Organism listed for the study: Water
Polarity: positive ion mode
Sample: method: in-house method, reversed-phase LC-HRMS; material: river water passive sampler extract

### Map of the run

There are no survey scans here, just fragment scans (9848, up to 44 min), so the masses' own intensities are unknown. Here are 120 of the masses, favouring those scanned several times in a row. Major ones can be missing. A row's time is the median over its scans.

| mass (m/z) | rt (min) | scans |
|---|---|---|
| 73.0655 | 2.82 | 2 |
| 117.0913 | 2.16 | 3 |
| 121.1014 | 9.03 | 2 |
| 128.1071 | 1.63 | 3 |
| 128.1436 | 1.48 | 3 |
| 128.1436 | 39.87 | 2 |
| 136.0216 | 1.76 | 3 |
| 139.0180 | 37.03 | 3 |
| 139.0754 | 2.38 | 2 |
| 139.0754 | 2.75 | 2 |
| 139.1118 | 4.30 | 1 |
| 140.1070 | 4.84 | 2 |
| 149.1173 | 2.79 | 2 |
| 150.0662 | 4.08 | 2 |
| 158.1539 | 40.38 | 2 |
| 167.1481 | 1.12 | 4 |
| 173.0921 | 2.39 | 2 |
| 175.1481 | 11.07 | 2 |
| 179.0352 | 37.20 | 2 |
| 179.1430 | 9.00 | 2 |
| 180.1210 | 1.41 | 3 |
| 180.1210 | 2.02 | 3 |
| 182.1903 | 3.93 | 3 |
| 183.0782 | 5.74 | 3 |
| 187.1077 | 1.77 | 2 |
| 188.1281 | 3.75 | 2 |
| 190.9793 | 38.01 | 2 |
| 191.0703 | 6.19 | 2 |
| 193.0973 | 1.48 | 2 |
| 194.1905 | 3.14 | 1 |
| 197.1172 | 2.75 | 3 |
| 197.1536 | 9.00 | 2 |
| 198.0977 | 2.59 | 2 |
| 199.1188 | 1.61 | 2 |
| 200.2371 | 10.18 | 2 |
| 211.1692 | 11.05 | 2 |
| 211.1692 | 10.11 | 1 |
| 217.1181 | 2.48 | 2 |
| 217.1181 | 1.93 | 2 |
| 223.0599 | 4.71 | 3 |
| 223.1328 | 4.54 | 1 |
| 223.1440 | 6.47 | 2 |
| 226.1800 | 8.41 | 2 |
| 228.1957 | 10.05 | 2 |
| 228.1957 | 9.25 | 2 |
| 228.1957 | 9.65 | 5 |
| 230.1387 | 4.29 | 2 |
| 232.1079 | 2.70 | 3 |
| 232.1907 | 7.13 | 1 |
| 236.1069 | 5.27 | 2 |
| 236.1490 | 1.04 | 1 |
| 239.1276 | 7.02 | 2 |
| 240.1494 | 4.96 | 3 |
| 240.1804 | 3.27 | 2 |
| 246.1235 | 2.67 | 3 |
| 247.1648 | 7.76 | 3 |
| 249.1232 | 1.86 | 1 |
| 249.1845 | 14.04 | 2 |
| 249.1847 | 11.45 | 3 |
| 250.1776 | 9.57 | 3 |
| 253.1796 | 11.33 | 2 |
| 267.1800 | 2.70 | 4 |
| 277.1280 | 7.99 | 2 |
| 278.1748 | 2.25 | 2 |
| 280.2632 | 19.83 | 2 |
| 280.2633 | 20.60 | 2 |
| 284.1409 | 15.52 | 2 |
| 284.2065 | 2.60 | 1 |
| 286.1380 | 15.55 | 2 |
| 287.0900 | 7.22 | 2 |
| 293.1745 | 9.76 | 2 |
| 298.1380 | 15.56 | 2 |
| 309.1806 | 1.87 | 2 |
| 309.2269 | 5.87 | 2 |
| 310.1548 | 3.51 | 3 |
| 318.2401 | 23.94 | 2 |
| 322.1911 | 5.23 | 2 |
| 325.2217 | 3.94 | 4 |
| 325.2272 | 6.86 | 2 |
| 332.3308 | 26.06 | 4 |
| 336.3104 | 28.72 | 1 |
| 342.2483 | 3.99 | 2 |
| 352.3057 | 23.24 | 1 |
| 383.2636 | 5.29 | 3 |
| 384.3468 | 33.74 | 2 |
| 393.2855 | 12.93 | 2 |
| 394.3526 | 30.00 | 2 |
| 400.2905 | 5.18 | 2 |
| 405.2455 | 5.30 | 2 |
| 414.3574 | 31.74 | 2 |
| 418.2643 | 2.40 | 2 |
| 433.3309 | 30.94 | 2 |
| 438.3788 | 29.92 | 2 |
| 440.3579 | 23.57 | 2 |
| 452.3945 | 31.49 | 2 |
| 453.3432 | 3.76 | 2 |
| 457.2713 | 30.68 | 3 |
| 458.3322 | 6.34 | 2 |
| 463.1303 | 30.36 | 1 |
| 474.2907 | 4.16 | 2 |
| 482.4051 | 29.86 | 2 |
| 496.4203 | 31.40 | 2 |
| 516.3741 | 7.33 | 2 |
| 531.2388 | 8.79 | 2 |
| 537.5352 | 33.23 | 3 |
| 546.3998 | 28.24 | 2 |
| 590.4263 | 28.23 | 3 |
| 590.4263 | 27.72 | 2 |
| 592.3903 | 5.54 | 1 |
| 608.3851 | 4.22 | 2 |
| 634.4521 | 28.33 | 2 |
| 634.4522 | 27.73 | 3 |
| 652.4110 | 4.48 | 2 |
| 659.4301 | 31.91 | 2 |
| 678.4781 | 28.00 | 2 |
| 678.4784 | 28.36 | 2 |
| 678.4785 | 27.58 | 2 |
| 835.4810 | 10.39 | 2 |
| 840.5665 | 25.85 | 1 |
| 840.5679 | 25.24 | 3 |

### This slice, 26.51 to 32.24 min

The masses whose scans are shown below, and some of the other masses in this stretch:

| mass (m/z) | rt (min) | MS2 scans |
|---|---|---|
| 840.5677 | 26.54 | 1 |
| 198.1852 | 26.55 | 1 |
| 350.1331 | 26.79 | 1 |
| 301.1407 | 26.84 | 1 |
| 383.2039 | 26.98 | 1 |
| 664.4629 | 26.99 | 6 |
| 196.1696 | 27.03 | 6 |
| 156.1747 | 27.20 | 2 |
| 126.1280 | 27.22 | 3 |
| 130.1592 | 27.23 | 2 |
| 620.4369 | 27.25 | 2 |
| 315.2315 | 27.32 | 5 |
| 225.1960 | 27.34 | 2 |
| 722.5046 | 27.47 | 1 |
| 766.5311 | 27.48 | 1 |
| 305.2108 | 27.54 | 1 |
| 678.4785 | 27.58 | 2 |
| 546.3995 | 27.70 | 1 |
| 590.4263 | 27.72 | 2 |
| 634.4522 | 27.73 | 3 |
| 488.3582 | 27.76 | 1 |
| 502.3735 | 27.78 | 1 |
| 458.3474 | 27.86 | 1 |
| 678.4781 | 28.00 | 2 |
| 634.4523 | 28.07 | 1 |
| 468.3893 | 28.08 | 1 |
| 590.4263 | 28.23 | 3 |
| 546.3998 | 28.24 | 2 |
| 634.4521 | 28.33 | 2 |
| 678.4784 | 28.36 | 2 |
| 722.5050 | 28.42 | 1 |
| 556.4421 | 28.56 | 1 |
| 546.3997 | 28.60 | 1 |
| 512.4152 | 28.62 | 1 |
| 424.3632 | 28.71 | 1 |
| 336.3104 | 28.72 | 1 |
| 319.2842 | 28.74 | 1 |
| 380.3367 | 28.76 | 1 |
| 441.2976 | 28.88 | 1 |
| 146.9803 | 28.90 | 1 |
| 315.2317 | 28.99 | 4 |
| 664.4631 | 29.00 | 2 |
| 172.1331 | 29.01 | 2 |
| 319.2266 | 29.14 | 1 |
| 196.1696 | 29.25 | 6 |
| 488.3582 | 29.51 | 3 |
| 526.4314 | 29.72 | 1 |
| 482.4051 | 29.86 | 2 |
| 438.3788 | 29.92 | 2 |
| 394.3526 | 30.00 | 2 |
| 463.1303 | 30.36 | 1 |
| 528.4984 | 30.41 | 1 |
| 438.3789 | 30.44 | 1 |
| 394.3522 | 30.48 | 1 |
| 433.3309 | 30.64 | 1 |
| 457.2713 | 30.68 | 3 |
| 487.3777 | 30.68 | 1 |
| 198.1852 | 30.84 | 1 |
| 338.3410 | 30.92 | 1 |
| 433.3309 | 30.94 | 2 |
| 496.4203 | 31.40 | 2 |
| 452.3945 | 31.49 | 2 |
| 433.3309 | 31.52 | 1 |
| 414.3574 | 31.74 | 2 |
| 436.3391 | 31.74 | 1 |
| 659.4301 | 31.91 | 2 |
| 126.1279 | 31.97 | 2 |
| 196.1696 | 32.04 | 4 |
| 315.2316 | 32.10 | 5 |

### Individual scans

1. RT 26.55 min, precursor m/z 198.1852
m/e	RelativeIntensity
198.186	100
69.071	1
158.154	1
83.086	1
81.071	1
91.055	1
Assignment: Ion C12H24NO+, likely [M+H]+ of C12H23NO; structure open.
Chance of each structure for C12H23NO [M+H]+: Azacyclotridecan-2-one, O=C1CCCCCCCCCCCN1: 34%; none of these: 66%

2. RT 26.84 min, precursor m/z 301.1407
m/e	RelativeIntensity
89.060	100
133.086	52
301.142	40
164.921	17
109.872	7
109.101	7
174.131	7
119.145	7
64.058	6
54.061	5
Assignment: [M+Na]+ of C16H22O4; a weak lead is Dibutyl phthalate, CCCCOC(=O)c1ccccc1C(=O)OCCCC or something close to it. Likely class: Benzene and substituted derivatives. This ion alone may not settle the call.

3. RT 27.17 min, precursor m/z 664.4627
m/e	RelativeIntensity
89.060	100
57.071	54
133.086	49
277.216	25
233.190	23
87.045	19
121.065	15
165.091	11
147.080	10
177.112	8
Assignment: Ion C34H66NO11+, likely [M+NH4]+ of C34H62O11; structure open.
Chance of each structure for C34H62O11 [M+NH4]+: Oxtoxynol-10, CC(C)(C)CC(C)(C)c1ccc(OCCOCCOCCOCCOCCOCCOCCOCCOCCOCCO)cc1: 48%; CCCCCCCCc1ccc(OCCOCCOCCOCCOCCOCCOCCOCCOCCOCCO)cc1: 10%; none of these: 42%

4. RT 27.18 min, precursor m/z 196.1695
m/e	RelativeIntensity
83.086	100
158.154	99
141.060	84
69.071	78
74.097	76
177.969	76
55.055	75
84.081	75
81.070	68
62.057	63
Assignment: The ion is C12H22NO+.
Chance of each structure for C12H21NO [M+H]+: CCCCCC=CCCOCCC#N (in silico): 6%; N-prop-2-ynylnonanamide, C#CCNC(=O)CCCCCCCC: 5%; undecanoyl cyanide, CCCCCCCCCCC(=O)C#N: 5%; none of these: 84%

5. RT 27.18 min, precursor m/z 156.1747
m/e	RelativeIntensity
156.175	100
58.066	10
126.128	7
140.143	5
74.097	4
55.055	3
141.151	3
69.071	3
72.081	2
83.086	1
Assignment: The ion is C10H22N+.
Chance of each structure for C10H22N [M]+: 1,1,4,4-tetramethylazepan-1-ium, CC1(C)CCC[N+](C)(C)CC1: 10%; 1,1,2,2,3,3-hexamethylpyrrolidin-1-ium, CC1(C)CC[N+](C)(C)C1(C)C: 4%; none of these: 86%

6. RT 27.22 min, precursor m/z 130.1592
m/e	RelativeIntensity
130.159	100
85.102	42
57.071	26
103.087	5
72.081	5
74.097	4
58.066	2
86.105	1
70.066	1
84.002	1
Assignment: The ion is C8H20N+. Likely class: Organonitrogen compounds.

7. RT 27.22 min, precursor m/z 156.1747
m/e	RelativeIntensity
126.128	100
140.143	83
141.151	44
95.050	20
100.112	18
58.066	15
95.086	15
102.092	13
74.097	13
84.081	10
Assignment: The ion is C10H22N+.

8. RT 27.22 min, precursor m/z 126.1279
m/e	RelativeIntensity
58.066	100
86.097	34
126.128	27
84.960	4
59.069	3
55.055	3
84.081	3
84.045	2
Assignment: The ion is C8H16N+. May be an in-source fragment.

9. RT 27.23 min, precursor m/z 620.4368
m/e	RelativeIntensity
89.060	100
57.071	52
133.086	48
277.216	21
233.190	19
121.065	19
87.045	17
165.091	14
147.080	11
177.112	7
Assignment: Ion C32H62NO10+, likely [M+NH4]+ of C32H58O10; structure open.
Chance of each structure for C32H58O10 [M+NH4]+: Igepal CA, CC(C)(C)CC(C)(C)c1ccc(OCCOCCOCCOCCOCCOCCOCCOCCOCCO)cc1: 48%; CCCCCCCCc1ccc(OCCOCCOCCOCCOCCOCCOCCOCCOCCO)cc1: 10%; none of these: 42%

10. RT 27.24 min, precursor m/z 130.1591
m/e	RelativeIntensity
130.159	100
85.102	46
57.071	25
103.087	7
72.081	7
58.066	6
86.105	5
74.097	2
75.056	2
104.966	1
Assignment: The ion is C8H20N+. Likely class: Organonitrogen compounds.

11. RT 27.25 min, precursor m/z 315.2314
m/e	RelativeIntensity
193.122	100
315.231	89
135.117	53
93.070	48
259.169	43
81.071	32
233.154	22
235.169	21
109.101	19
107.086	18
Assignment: Ion C21H31O2+, likely [M+H]+ of C21H30O2; structure open.
Chance of each structure for C21H30O2 [M+H]+: delta9-Tetrahydrocannabinol, CCCCCc1cc(O)c2c(c1)OC(C)(C)C1CCC(C)=CC21: 21%; Cannabidiol, C=C(C)C1CCC(C)=CC1c1c(O)cc(CCCCC)cc1O: 19%; Isotetrahydrocannabinol, C=C(C)C1CCC2(C)CC1c1c(O)cc(CCCCC)cc1O2: 4%; C=C(C)C1CCC=C(C)C1c1c(O)cc(CCCCC)cc1O: 4%; CC=CC1CCC(C)=CC1c1c(O)cc(CCCCC)cc1O: 4%; none of these: 48%

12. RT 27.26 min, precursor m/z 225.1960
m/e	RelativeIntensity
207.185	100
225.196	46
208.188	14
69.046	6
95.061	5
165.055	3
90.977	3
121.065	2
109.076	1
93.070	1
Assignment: Ion C13H25N2O+, likely [M+H]+ of C13H24N2O; structure open.
Chance of each structure for C13H24N2O [M+H]+: 1-(1H-imidazol-2-yl)decan-1-ol, CCCCCCCCCC(O)c1ncc[nH]1: 36%; 1-(1H-imidazol-2-yl)decan-2-ol, CCCCCCCCC(O)Cc1ncc[nH]1: 12%; CCCCCCCCCC(O)c1cnc[nH]1 (in silico): 4%; none of these: 48%

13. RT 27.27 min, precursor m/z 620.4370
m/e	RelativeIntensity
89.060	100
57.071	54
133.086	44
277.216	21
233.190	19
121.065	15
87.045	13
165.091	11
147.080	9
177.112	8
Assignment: Ion C32H62NO10+, likely [M+NH4]+ of C32H58O10; structure open.
Chance of each structure for C32H58O10 [M+NH4]+: Igepal CA, CC(C)(C)CC(C)(C)c1ccc(OCCOCCOCCOCCOCCOCCOCCOCCOCCO)cc1: 48%; CCCCCCCCc1ccc(OCCOCCOCCOCCOCCOCCOCCOCCOCCO)cc1: 10%; none of these: 42%

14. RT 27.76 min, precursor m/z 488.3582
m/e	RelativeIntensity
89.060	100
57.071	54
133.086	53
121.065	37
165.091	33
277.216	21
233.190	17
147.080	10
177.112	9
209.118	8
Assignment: Likely CC(C)(C)CC(C)(C)c1ccc(OCCOCCOCCOCCOCCOCCO)cc1 (C26H46O7, [M+NH4]+).
Chance of each structure for C26H46O7 [M+NH4]+: CC(C)(C)CC(C)(C)c1ccc(OCCOCCOCCOCCOCCOCCO)cc1: 77%; none of these: 23%

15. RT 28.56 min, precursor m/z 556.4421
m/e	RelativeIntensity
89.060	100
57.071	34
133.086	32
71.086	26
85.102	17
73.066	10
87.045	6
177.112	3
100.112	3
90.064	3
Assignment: [M+NH4]+ of C28H58O9; probably Octaethylene glycol monododecyl ether, CCCCCCCCCCCCOCCOCCOCCOCCOCCOCCOCCOCCO or a near isomer. Likely class: Organooxygen compounds.

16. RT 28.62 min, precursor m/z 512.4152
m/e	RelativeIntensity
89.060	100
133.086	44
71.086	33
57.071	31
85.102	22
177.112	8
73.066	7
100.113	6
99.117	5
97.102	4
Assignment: [M+NH4]+ of C26H54O8; a weak lead is Dodecylheptaglycol, CCCCCCCCCCCCOCCOCCOCCOCCOCCOCCOCCO or something close to it. Likely class: Organooxygen compounds.

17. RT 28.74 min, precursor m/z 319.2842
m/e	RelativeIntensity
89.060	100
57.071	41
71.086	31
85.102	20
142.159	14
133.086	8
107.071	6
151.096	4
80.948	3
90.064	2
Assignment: [M+H]+ of C18H38O4; probably Triethylene Glycol Monododecyl Ether, CCCCCCCCCCCCOCCOCCOCCO or a near isomer.

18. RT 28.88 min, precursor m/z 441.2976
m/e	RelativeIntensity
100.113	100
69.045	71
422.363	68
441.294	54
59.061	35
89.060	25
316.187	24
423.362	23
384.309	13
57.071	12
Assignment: No confident match or formula.

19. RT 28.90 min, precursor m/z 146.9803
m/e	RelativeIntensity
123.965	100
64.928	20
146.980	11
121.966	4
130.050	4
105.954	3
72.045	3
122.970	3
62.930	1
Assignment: Likely inorganic or metal-containing ion.

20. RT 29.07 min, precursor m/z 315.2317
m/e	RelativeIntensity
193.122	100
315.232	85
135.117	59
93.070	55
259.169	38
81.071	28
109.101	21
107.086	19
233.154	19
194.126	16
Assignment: Ion C21H31O2+, likely [M+H]+ of C21H30O2; structure open.
Chance of each structure for C21H30O2 [M+H]+: delta9-Tetrahydrocannabinol, CCCCCc1cc(O)c2c(c1)OC(C)(C)C1CCC(C)=CC21: 21%; Cannabidiol, C=C(C)C1CCC(C)=CC1c1c(O)cc(CCCCC)cc1O: 19%; Isotetrahydrocannabinol, C=C(C)C1CCC2(C)CC1c1c(O)cc(CCCCC)cc1O2: 4%; C=C(C)C1CCC=C(C)C1c1c(O)cc(CCCCC)cc1O: 4%; CC=CC1CCC(C)=CC1c1c(O)cc(CCCCC)cc1O: 4%; none of these: 48%

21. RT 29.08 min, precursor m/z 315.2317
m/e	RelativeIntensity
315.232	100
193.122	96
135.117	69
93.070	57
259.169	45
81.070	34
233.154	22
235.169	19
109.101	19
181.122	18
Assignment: Ion C21H31O2+, likely [M+H]+ of C21H30O2; structure open.
Chance of each structure for C21H30O2 [M+H]+: delta9-Tetrahydrocannabinol, CCCCCc1cc(O)c2c(c1)OC(C)(C)C1CCC(C)=CC21: 21%; Cannabidiol, C=C(C)C1CCC(C)=CC1c1c(O)cc(CCCCC)cc1O: 19%; Isotetrahydrocannabinol, C=C(C)C1CCC2(C)CC1c1c(O)cc(CCCCC)cc1O2: 4%; C=C(C)C1CCC=C(C)C1c1c(O)cc(CCCCC)cc1O: 4%; CC=CC1CCC(C)=CC1c1c(O)cc(CCCCC)cc1O: 4%; none of these: 48%

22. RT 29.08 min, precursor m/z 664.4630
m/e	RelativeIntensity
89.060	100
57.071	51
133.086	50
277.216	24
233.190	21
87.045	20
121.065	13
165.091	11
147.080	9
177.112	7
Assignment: Ion C34H66NO11+, likely [M+NH4]+ of C34H62O11; structure open.
Chance of each structure for C34H62O11 [M+NH4]+: Oxtoxynol-10, CC(C)(C)CC(C)(C)c1ccc(OCCOCCOCCOCCOCCOCCOCCOCCOCCOCCO)cc1: 48%; CCCCCCCCc1ccc(OCCOCCOCCOCCOCCOCCOCCOCCOCCOCCO)cc1: 10%; none of these: 42%

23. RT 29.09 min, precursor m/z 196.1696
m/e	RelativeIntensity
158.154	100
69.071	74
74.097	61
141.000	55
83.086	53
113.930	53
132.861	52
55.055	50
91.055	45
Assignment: The ion is C12H22NO+.

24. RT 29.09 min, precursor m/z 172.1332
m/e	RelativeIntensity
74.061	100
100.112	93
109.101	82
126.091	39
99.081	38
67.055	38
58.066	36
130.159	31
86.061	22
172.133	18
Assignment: The ion is C9H18NO2+.

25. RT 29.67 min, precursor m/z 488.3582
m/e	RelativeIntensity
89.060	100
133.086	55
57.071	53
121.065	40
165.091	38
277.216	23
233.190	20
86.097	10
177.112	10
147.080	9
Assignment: Likely CC(C)(C)CC(C)(C)c1ccc(OCCOCCOCCOCCOCCOCCO)cc1 (C26H46O7, [M+NH4]+). Likely class: Benzene and substituted derivatives.
Chance of each structure for C26H46O7 [M+NH4]+: CC(C)(C)CC(C)(C)c1ccc(OCCOCCOCCOCCOCCOCCO)cc1: 76%; none of these: 24%

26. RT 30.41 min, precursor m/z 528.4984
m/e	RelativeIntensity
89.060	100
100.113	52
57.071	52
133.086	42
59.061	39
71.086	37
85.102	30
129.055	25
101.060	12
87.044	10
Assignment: Best ion formula, uncertain: C32H66NO4+. The call may need more than this one scan.

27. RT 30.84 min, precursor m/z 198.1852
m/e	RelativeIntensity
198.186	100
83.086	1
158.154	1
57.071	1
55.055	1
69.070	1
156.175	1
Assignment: Mass differences fit C2H2O to 156.175. Ion C12H24NO+, likely [M+H]+ of C12H23NO; structure open.

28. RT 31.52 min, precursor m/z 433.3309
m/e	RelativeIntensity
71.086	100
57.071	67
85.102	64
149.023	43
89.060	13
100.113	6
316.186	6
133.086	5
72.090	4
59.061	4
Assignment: Ion C27H45O4+, likely [M+H]+ of C27H44O4; structure open. Likely class: Benzene and substituted derivatives.
Chance of each structure for C27H44O4 [M+H]+: CC(C)CCCCCCCOC(=O)c1ccccc1C(=O)OCCCCCCC(C)C: 14%; 2-O-decyl 1-O-nonyl benzene-1,2-dicarboxylate, CCCCCCCCCCOC(=O)c1ccccc1C(=O)OCCCCCCCCC: 9%; none of these: 77%

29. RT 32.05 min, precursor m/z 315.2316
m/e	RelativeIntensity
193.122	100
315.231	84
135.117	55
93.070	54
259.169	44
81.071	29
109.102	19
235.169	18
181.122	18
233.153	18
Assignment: Ion C21H31O2+, likely [M+H]+ of C21H30O2; structure open.
Chance of each structure for C21H30O2 [M+H]+: delta9-Tetrahydrocannabinol, CCCCCc1cc(O)c2c(c1)OC(C)(C)C1CCC(C)=CC21: 21%; Cannabidiol, C=C(C)C1CCC(C)=CC1c1c(O)cc(CCCCC)cc1O: 19%; Isotetrahydrocannabinol, C=C(C)C1CCC2(C)CC1c1c(O)cc(CCCCC)cc1O2: 4%; C=C(C)C1CCC=C(C)C1c1c(O)cc(CCCCC)cc1O: 4%; CC=CC1CCC(C)=CC1c1c(O)cc(CCCCC)cc1O: 4%; none of these: 48%

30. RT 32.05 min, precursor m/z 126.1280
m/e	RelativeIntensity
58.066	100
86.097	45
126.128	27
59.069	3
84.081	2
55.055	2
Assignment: The ion is C8H16N+. May be an in-source fragment.

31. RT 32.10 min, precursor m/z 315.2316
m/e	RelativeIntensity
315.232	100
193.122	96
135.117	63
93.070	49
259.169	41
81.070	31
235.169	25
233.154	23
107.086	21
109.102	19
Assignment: Ion C21H31O2+, likely [M+H]+ of C21H30O2; structure open.
Chance of each structure for C21H30O2 [M+H]+: delta9-Tetrahydrocannabinol, CCCCCc1cc(O)c2c(c1)OC(C)(C)C1CCC(C)=CC21: 21%; Cannabidiol, C=C(C)C1CCC(C)=CC1c1c(O)cc(CCCCC)cc1O: 19%; Isotetrahydrocannabinol, C=C(C)C1CCC2(C)CC1c1c(O)cc(CCCCC)cc1O2: 4%; C=C(C)C1CCC=C(C)C1c1c(O)cc(CCCCC)cc1O: 4%; CC=CC1CCC(C)=CC1c1c(O)cc(CCCCC)cc1O: 4%; none of these: 48%

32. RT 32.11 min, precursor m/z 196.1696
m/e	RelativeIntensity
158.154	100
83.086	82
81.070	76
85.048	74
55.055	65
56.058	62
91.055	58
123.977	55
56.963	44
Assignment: The ion is C12H22NO+.
Chance of each structure for C12H21NO [M+H]+: 5-cyclohexylazepan-2-one, O=C1CCC(C2CCCCC2)CCN1: 11%; 1,2,2-trimethyl-4a,5,6,7,8,8a-hexahydro-3H-quinolin-4-one, CN1C2CCCCC2C(=O)CC1(C)C: 5%; 5-cyclohexyl-5-ethylpyrrolidin-2-one, CCC1(C2CCCCC2)CCC(=O)N1: 5%; 6-cyclohexyl-8-oxa-6-azabicyclo[3.2.1]octane, C1CCC(N2CC3CCCC2O3)CC1: 3%; none of these: 76%

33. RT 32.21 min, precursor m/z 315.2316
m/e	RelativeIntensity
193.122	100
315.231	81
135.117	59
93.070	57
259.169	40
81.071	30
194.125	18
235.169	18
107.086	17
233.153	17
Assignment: Ion C21H31O2+, likely [M+H]+ of C21H30O2; structure open.
Chance of each structure for C21H30O2 [M+H]+: delta9-Tetrahydrocannabinol, CCCCCc1cc(O)c2c(c1)OC(C)(C)C1CCC(C)=CC21: 21%; Cannabidiol, C=C(C)C1CCC(C)=CC1c1c(O)cc(CCCCC)cc1O: 19%; Isotetrahydrocannabinol, C=C(C)C1CCC2(C)CC1c1c(O)cc(CCCCC)cc1O2: 4%; C=C(C)C1CCC=C(C)C1c1c(O)cc(CCCCC)cc1O: 4%; CC=CC1CCC(C)=CC1c1c(O)cc(CCCCC)cc1O: 4%; none of these: 48%

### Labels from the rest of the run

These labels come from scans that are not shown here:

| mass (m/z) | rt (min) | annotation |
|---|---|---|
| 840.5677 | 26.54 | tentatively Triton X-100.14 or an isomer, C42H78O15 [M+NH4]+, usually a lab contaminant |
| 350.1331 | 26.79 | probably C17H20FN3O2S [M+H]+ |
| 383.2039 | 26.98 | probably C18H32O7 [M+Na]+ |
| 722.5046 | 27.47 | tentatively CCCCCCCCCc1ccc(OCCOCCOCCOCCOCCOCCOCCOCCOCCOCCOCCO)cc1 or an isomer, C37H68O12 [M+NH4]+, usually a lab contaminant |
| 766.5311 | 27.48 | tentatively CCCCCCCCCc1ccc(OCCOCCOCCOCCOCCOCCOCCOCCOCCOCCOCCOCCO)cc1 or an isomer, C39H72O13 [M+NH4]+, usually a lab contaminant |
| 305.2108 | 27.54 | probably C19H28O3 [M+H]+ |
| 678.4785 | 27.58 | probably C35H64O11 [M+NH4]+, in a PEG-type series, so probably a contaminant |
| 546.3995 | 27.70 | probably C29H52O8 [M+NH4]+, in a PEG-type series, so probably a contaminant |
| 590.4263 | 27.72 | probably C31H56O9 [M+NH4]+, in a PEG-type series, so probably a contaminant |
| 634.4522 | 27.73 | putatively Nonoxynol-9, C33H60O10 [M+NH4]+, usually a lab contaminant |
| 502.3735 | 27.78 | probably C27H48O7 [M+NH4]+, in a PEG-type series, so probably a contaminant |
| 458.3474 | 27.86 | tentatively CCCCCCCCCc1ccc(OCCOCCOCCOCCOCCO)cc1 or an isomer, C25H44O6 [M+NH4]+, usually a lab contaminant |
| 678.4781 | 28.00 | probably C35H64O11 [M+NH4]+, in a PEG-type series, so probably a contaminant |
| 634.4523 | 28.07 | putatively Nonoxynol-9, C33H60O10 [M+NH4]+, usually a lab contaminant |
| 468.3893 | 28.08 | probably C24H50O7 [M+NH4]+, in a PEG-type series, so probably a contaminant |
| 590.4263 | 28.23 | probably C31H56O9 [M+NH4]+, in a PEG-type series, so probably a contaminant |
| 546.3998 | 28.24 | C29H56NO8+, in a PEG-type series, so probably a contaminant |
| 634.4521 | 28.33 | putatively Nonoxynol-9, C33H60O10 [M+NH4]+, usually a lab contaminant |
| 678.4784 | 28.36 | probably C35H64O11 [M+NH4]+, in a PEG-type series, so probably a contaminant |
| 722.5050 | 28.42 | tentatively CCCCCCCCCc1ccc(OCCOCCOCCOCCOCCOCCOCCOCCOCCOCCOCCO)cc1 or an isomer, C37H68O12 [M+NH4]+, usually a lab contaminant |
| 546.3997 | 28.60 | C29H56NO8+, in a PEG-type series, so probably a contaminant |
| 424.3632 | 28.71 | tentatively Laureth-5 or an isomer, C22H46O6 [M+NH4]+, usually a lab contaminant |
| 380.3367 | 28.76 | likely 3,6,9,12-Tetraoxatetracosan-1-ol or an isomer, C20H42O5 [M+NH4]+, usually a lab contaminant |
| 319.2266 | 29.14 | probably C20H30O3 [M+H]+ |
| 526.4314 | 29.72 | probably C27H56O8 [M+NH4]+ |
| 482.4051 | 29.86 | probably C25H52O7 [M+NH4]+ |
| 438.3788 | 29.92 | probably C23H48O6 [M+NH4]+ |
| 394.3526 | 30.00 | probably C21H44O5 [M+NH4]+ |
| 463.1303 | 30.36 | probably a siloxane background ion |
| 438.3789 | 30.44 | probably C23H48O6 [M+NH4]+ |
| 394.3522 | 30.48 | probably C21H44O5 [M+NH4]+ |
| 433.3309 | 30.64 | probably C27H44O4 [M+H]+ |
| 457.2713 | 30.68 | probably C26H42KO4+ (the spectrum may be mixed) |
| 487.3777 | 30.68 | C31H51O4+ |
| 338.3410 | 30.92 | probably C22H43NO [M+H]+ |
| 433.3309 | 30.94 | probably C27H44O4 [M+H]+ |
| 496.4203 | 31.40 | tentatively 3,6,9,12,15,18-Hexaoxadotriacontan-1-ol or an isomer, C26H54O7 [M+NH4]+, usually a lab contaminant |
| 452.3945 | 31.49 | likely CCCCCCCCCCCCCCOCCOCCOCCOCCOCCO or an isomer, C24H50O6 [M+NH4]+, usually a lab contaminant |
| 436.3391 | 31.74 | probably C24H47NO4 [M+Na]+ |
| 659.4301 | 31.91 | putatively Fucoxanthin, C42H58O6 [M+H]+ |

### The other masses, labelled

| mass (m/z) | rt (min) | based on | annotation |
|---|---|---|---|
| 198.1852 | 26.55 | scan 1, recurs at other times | probably C12H23NO [M+H]+ (perhaps background, or a peak's tail) |
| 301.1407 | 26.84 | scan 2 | tentatively Dibutyl phthalate or an isomer, C16H22O4 [M+Na]+, usually a lab contaminant |
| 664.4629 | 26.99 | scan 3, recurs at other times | probably C34H62O11 [M+NH4]+ (perhaps background, or a peak's tail) |
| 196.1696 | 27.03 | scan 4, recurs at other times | C12H22NO+ (perhaps background, or a peak's tail) |
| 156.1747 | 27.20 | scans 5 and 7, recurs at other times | C10H22N+ (perhaps background, or a peak's tail) |
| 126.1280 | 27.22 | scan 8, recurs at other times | probably C8H16N+ (perhaps background, or a peak's tail) |
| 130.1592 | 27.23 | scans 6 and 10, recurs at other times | C8H20N+ (perhaps background, or a peak's tail) |
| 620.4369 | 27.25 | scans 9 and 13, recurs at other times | probably C32H58O10 [M+NH4]+ (perhaps background, or a peak's tail) |
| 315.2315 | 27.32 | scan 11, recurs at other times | probably C21H30O2 [M+H]+ (perhaps background, or a peak's tail) |
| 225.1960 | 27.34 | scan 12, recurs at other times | probably C13H24N2O [M+H]+ (perhaps background, or a peak's tail) |
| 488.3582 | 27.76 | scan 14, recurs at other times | likely CC(C)(C)CC(C)(C)c1ccc(OCCOCCOCCOCCOCCOCCO)cc1, C26H46O7 [M+NH4]+, usually a lab contaminant (perhaps background, or a peak's tail) |
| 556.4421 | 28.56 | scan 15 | likely Octaethylene glycol monododecyl ether or an isomer, C28H58O9 [M+NH4]+, usually a lab contaminant |
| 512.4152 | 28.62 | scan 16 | tentatively Dodecylheptaglycol or an isomer, C26H54O8 [M+NH4]+, usually a lab contaminant |
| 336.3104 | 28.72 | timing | probably [M+NH4]+ of the molecule that gives 319.2842 (likely Triethylene Glycol Monododecyl Ether or an isomer), usually a lab contaminant |
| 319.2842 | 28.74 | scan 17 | likely Triethylene Glycol Monododecyl Ether or an isomer, C18H38O4 [M+H]+, usually a lab contaminant |
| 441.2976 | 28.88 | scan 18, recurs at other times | unknown (perhaps background, or a peak's tail) |
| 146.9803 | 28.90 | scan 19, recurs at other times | probably an inorganic or metal-containing ion (perhaps background, or a peak's tail) |
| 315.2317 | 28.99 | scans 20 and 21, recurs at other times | probably C21H30O2 [M+H]+ (perhaps background, or a peak's tail) |
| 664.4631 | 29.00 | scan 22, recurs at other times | probably C34H62O11 [M+NH4]+ (perhaps background, or a peak's tail) |
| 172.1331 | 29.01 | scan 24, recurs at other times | C9H18NO2+ (perhaps background, or a peak's tail) |
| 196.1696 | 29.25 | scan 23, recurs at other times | C12H22NO+ (perhaps background, or a peak's tail) |
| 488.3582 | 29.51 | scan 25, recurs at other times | likely CC(C)(C)CC(C)(C)c1ccc(OCCOCCOCCOCCOCCOCCO)cc1, C26H46O7 [M+NH4]+, usually a lab contaminant (perhaps background, or a peak's tail) |
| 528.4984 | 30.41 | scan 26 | tentatively C32H66NO4+ |
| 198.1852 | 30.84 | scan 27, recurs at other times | probably C12H23NO [M+H]+ (perhaps background, or a peak's tail) |
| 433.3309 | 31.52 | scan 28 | probably C27H44O4 [M+H]+ |
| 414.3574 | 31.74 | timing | probably [M+H]+ of the molecule that gives 436.3391 (C24H47NO4) |
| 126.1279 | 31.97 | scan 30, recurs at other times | probably C8H16N+ (perhaps background, or a peak's tail) |
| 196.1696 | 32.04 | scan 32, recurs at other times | C12H22NO+ (perhaps background, or a peak's tail) |
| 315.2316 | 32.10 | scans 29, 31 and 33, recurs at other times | probably C21H30O2 [M+H]+ (perhaps background, or a peak's tail) |

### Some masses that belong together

- At 28.74 min, 2 masses probably come from one molecule, likely Triethylene Glycol Monododecyl Ether or an isomer (C18H38O4), usually a lab contaminant: 319.2842 [M+H]+ and 336.3104 [M+NH4]+.
- At 31.74 min, 2 masses probably come from one molecule, C24H47NO4: 436.3391 [M+Na]+ and 414.3574 [M+H]+.